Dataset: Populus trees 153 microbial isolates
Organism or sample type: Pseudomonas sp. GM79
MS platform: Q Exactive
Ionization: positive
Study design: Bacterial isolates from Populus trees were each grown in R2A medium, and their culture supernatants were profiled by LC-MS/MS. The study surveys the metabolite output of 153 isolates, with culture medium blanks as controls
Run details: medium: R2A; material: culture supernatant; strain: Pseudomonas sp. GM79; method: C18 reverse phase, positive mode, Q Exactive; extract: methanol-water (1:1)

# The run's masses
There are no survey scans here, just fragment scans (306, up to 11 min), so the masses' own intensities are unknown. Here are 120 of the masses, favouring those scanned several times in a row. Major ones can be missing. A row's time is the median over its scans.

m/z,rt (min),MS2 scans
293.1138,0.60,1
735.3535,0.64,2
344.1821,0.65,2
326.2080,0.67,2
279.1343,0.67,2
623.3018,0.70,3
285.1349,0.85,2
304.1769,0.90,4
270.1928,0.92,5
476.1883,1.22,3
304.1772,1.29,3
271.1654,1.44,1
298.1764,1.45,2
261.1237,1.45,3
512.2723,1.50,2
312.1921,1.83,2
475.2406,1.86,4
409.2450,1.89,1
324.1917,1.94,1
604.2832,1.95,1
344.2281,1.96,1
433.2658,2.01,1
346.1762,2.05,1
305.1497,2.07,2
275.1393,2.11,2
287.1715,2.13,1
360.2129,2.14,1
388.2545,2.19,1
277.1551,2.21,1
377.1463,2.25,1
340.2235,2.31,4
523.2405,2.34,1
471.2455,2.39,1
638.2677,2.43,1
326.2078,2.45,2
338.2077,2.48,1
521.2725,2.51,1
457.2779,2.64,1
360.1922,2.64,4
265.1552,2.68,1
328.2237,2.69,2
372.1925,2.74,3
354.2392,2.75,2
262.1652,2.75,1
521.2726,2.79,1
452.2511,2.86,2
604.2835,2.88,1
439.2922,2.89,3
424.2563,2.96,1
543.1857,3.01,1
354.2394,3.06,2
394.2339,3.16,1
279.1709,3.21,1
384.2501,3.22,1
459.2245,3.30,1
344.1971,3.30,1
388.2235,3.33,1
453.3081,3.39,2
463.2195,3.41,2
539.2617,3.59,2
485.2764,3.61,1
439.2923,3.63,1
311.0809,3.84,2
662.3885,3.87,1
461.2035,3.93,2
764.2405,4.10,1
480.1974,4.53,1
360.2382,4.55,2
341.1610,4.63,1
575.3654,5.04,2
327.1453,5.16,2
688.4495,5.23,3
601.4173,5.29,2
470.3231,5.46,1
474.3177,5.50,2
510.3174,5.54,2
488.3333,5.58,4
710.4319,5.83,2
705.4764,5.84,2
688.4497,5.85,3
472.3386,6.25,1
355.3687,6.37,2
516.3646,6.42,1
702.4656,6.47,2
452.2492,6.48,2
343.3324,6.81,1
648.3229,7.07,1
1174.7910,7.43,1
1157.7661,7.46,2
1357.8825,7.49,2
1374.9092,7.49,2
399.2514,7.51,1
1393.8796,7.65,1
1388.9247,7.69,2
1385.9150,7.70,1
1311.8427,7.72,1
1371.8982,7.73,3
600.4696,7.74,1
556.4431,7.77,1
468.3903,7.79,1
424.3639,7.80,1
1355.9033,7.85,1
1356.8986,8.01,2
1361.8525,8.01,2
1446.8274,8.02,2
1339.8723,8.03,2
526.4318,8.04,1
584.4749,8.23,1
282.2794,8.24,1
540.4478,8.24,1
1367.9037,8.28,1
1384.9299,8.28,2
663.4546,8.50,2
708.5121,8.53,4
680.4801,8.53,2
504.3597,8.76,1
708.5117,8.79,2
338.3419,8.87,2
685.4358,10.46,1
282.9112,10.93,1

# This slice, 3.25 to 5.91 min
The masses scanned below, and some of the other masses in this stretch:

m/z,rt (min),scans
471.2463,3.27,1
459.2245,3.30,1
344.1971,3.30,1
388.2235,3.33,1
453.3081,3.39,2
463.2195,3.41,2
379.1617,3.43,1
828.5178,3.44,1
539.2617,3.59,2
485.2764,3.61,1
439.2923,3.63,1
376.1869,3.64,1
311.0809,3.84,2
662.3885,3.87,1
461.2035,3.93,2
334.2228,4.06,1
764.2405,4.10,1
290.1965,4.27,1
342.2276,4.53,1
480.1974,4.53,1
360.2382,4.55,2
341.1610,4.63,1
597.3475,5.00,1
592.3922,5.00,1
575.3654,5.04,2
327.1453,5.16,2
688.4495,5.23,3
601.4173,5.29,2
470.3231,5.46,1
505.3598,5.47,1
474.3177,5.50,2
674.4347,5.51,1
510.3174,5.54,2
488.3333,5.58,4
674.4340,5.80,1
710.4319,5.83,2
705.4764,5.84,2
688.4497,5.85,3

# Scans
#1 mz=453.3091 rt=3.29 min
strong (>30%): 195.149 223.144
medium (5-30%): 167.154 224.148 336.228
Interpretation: C23H41N4O5+; most likely C23H40N4O5 as [M+H]+. No structure assigned.
Peaks:
336.228: C18H30N3O3+
223.144: C12H19N2O2+
195.149: C11H19N2O+
167.154: C10H19N2+

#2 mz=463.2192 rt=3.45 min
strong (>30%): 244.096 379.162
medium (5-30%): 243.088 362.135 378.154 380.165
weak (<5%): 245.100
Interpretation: Formula candidates: C22H31N4O7+ 0.25.

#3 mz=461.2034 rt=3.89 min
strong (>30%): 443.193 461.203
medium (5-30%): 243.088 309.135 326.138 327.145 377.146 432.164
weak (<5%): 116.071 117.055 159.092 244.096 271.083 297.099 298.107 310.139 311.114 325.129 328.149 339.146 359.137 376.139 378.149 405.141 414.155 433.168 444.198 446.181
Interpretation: C22H29N4O7+; most likely C22H28N4O7 as [M+H]+. No structure assigned.
Peaks:
461.203: C22H29N4O7+ (precursor)
443.193: C22H27N4O6+
432.164: C20H24N4O7+•
405.141: C18H21N4O7+
377.146: C17H21N4O6+
376.139: C19H22NO7+
311.114: C16H15N4O3+
309.135: C17H17N4O2+
297.099: C15H13N4O3+
271.083: C13H11N4O3+
244.096: C14H14NO3+
243.088: C12H11N4O2+
159.092: C10H11N2+
117.055: C5H9O3+
116.071: C5H10NO2+

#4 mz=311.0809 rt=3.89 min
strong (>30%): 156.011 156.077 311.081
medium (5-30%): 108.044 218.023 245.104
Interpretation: C12H14N4O4S, seen as [M+H]+. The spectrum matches Sulfadimethoxine, COc1cc(NS(=O)(=O)c2ccc(N)cc2)nc(OC)n1 (MSI level 2). Regioisomers cannot be ruled out by MS2. Class: Benzene and substituted derivatives.
Peaks:
311.081: C12H15N4O4S+ (precursor)
245.104: C12H13N4O2+
218.023: C6H8N3O4S+
156.077: C6H10N3O2+
156.011: C6H6NO2S+
108.044: C6H6NO+

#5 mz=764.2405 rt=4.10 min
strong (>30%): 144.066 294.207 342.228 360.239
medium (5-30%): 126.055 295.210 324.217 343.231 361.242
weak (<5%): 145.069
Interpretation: Fragments with one fitting formula: 144.066 C6H10NO3+, 126.055 C6H8NO2+.

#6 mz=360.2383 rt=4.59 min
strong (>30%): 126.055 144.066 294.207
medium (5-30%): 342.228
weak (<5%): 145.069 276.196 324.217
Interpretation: Ion formula C18H34NO6+; adduct and structure open.
Peaks:
342.228: C18H32NO5+
324.217: C18H30NO4+
294.207: C17H28NO3+
276.196: C17H26NO2+
144.066: C6H10NO3+
126.055: C6H8NO2+

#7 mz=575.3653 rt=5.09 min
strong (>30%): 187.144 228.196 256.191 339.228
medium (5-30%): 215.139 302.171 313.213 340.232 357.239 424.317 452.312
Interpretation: C27H51N4O9+; most likely C27H50N4O9 as [M+H]+. No structure assigned.
Peaks:
452.312: C24H42N3O5+
424.317: C23H42N3O4+
357.239: C18H33N2O5+
339.228: C18H31N2O4+
313.213: C16H29N2O4+
302.171: C13H24N3O5+
256.191: C14H26NO3+
228.196: C13H26NO2+
215.139: C10H19N2O3+
187.144: C9H19N2O2+

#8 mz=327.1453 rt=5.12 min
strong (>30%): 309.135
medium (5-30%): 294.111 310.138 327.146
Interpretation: Ion formula probably C17H19N4O3+.
Peaks:
327.146: C17H19N4O3+ (precursor)
309.135: C17H17N4O2+
294.111: C16H14N4O2+•

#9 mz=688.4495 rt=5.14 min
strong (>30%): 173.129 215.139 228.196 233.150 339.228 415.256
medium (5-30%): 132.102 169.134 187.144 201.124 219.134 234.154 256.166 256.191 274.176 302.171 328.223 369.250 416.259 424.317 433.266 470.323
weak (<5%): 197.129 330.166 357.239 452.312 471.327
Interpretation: C33H62N5O10+; most likely C33H61N5O10 as [M+H]+. No structure assigned.
Peaks:
470.323: C24H44N3O6+
452.312: C24H42N3O5+
433.266: C19H37N4O7+
424.317: C23H42N3O4+
357.239: C18H33N2O5+
339.228: C18H31N2O4+
330.166: C14H24N3O6+
328.223: C16H30N3O4+
302.171: C13H24N3O5+
274.176: C12H24N3O4+
256.191: C14H26NO3+
256.166: C12H22N3O3+
233.150: C10H21N2O4+
228.196: C13H26NO2+
219.134: C9H19N2O4+
215.139: C10H19N2O3+
201.124: C9H17N2O3+
197.129: C10H17N2O2+
187.144: C9H19N2O2+
173.129: C8H17N2O2+
169.134: C9H17N2O+
132.102: C6H14NO2+

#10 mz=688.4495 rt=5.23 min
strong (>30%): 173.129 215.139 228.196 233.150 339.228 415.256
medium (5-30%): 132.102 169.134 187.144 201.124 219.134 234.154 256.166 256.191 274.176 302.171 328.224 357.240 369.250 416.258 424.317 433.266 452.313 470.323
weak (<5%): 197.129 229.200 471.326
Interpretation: C33H62N5O10+; most likely C33H61N5O10 as [M+H]+. No structure assigned.
Peaks:
470.323: C24H44N3O6+
452.313: C24H42N3O5+
433.266: C19H37N4O7+
424.317: C23H42N3O4+
369.250: C18H33N4O4+
357.240: C18H33N2O5+
339.228: C18H31N2O4+
328.224: C16H30N3O4+
302.171: C13H24N3O5+
274.176: C12H24N3O4+
256.191: C14H26NO3+
256.166: C12H22N3O3+
233.150: C10H21N2O4+
228.196: C13H26NO2+
219.134: C9H19N2O4+
215.139: C10H19N2O3+
201.124: C9H17N2O3+
197.129: C10H17N2O2+
187.144: C9H19N2O2+
173.129: C8H17N2O2+
169.134: C9H17N2O+
132.102: C6H14NO2+

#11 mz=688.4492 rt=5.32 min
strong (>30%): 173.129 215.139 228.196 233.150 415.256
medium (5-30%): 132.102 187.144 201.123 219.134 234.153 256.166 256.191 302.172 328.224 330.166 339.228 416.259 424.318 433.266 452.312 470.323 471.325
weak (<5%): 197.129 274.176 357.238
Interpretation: C33H62N5O10+; most likely C33H61N5O10 as [M+H]+. No structure assigned.
Peaks:
470.323: C24H44N3O6+
452.312: C24H42N3O5+
433.266: C19H37N4O7+
424.318: C23H42N3O4+
357.238: C18H33N2O5+
339.228: C18H31N2O4+
330.166: C14H24N3O6+
328.224: C16H30N3O4+
302.172: C13H24N3O5+
274.176: C12H24N3O4+
256.191: C14H26NO3+
256.166: C12H22N3O3+
233.150: C10H21N2O4+
228.196: C13H26NO2+
219.134: C9H19N2O4+
215.139: C10H19N2O3+
201.123: C9H17N2O3+
197.129: C10H17N2O2+
187.144: C9H19N2O2+
173.129: C8H17N2O2+
132.102: C6H14NO2+

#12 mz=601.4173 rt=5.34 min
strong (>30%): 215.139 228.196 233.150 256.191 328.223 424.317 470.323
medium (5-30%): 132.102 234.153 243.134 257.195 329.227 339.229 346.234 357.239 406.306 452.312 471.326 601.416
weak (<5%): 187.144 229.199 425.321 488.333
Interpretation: C30H57N4O8+; most likely C30H56N4O8 as [M+H]+. No structure assigned.
Peaks:
601.416: C30H57N4O8+ (precursor)
488.333: C24H46N3O7+
470.323: C24H44N3O6+
452.312: C24H42N3O5+
424.317: C23H42N3O4+
406.306: C23H40N3O3+
357.239: C18H33N2O5+
346.234: C16H32N3O5+
339.229: C18H31N2O4+
328.223: C16H30N3O4+
256.191: C14H26NO3+
243.134: C11H19N2O4+
233.150: C10H21N2O4+
228.196: C13H26NO2+
215.139: C10H19N2O3+
187.144: C9H19N2O2+
132.102: C6H14NO2+

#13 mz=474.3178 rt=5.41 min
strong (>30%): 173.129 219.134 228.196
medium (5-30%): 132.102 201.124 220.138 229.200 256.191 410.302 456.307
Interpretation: C23H44N3O7+; most likely C23H43N3O7 as [M+H]+. No structure assigned. Likely class: Carboxylic acids and derivatives.
Peaks:
456.307: C23H42N3O6+
410.302: C22H40N3O4+
256.191: C14H26NO3+
228.196: C13H26NO2+
219.134: C9H19N2O4+
201.124: C9H17N2O3+
173.129: C8H17N2O2+
132.102: C6H14NO2+

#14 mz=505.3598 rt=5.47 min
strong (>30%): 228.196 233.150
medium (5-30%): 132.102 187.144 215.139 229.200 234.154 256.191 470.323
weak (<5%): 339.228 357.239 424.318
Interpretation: Ion formula C24H49N4O7+; adduct and structure open. This ion alone may not settle the call.
Peaks:
470.323: C24H44N3O6+
424.318: C23H42N3O4+
357.239: C18H33N2O5+
256.191: C14H26NO3+
233.150: C10H21N2O4+
228.196: C13H26NO2+
215.139: C10H19N2O3+
187.144: C9H19N2O2+
132.102: C6H14NO2+

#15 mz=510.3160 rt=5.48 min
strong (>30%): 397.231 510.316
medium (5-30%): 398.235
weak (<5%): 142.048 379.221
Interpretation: C24H45N3NaO7+; most likely C24H45N3O7 as [M+Na]+. No structure assigned. Likely class: Polypeptides. This ion alone may not settle the call.
Peaks:
510.316: C24H45N3NaO7+ (precursor)
397.231: C18H34N2NaO6+
379.221: C18H32N2NaO5+
142.048: C4H9NNaO3+

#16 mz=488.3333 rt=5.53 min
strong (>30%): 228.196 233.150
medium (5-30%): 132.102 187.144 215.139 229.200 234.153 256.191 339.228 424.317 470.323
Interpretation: C24H46N3O7+; most likely C24H45N3O7 as [M+H]+. No structure assigned. Likely class: Polypeptides.
Peaks:
470.323: C24H44N3O6+
424.317: C23H42N3O4+
339.228: C18H31N2O4+
256.191: C14H26NO3+
233.150: C10H21N2O4+
228.196: C13H26NO2+
215.139: C10H19N2O3+
187.144: C9H19N2O2+
132.102: C6H14NO2+

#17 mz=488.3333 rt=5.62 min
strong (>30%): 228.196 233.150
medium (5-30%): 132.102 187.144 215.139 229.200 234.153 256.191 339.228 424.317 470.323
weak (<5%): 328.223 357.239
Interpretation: C24H46N3O7+; most likely C24H45N3O7 as [M+H]+. No structure assigned. Likely class: Polypeptides.
Peaks:
470.323: C24H44N3O6+
424.317: C23H42N3O4+
357.239: C18H33N2O5+
339.228: C18H31N2O4+
328.223: C16H30N3O4+
256.191: C14H26NO3+
233.150: C10H21N2O4+
228.196: C13H26NO2+
215.139: C10H19N2O3+
187.144: C9H19N2O2+
132.102: C6H14NO2+

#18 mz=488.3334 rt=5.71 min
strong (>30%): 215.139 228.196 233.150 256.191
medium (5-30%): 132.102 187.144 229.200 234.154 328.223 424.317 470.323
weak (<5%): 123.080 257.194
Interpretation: C24H46N3O7+; most likely C24H45N3O7 as [M+H]+. No structure assigned. Likely class: Polypeptides.
Peaks:
470.323: C24H44N3O6+
424.317: C23H42N3O4+
328.223: C16H30N3O4+
256.191: C14H26NO3+
233.150: C10H21N2O4+
228.196: C13H26NO2+
215.139: C10H19N2O3+
187.144: C9H19N2O2+
132.102: C6H14NO2+
123.080: C8H11O+

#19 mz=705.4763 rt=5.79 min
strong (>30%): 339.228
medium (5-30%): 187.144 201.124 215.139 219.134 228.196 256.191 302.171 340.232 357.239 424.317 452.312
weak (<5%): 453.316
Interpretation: No annotation.

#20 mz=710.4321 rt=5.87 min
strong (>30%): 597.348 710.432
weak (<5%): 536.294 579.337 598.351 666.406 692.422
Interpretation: Best formula C40H52FN9O2 as [M+H]+; not identified further.
Peaks:
710.432: C40H53FN9O2+ (precursor)
692.422: C40H51FN9O+
666.406: C38H49FN9O+
536.294: C32H35FN7+

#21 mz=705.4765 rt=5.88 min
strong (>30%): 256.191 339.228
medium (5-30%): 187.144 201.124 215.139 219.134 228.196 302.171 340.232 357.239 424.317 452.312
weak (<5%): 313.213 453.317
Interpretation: Unknown.

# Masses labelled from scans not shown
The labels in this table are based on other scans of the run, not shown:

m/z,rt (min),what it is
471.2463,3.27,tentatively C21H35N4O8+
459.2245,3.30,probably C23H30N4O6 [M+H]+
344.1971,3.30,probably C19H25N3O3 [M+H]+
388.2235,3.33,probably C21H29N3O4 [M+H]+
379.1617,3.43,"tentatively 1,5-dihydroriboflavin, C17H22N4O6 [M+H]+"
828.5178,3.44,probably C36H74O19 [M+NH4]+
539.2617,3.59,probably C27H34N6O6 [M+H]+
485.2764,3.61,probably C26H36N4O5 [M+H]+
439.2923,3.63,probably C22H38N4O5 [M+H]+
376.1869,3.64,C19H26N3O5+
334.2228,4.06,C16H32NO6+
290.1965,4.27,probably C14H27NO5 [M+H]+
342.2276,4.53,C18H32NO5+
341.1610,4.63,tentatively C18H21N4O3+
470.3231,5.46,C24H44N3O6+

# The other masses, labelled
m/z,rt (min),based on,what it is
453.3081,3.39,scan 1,probably C23H40N4O5 [M+H]+
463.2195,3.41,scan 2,unknown
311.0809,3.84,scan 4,"putatively Sulfadimethoxine, C12H14N4O4S [M+H]+, often an added standard"
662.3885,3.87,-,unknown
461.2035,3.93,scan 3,probably C22H28N4O7 [M+H]+
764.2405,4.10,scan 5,unknown
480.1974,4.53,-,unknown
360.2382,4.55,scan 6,C18H34NO6+
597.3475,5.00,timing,probably [M+Na]+ of the molecule that gives 575.3654 (C27H50N4O9)
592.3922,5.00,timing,probably [M+NH4]+ of the molecule that gives 575.3654 (C27H50N4O9)
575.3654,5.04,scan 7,probably C27H50N4O9 [M+H]+
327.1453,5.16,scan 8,tentatively C17H19N4O3+
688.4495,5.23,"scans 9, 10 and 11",probably C33H61N5O10 [M+H]+
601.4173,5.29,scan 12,probably C30H56N4O8 [M+H]+
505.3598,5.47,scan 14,probably C24H49N4O7+
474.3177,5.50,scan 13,probably C23H43N3O7 [M+H]+
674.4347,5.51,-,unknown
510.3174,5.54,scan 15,probably C24H45N3O7 [M+Na]+
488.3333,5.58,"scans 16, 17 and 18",probably C24H45N3O7 [M+H]+
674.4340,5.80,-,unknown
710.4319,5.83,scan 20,probably C40H52FN9O2 [M+H]+
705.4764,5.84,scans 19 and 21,unknown
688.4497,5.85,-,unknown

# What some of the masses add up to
- At 5.04 min, 3 masses probably come from one molecule, C27H50N4O9: 575.3654 [M+H]+, 597.3475 [M+Na]+ and 592.3922 [M+NH4]+.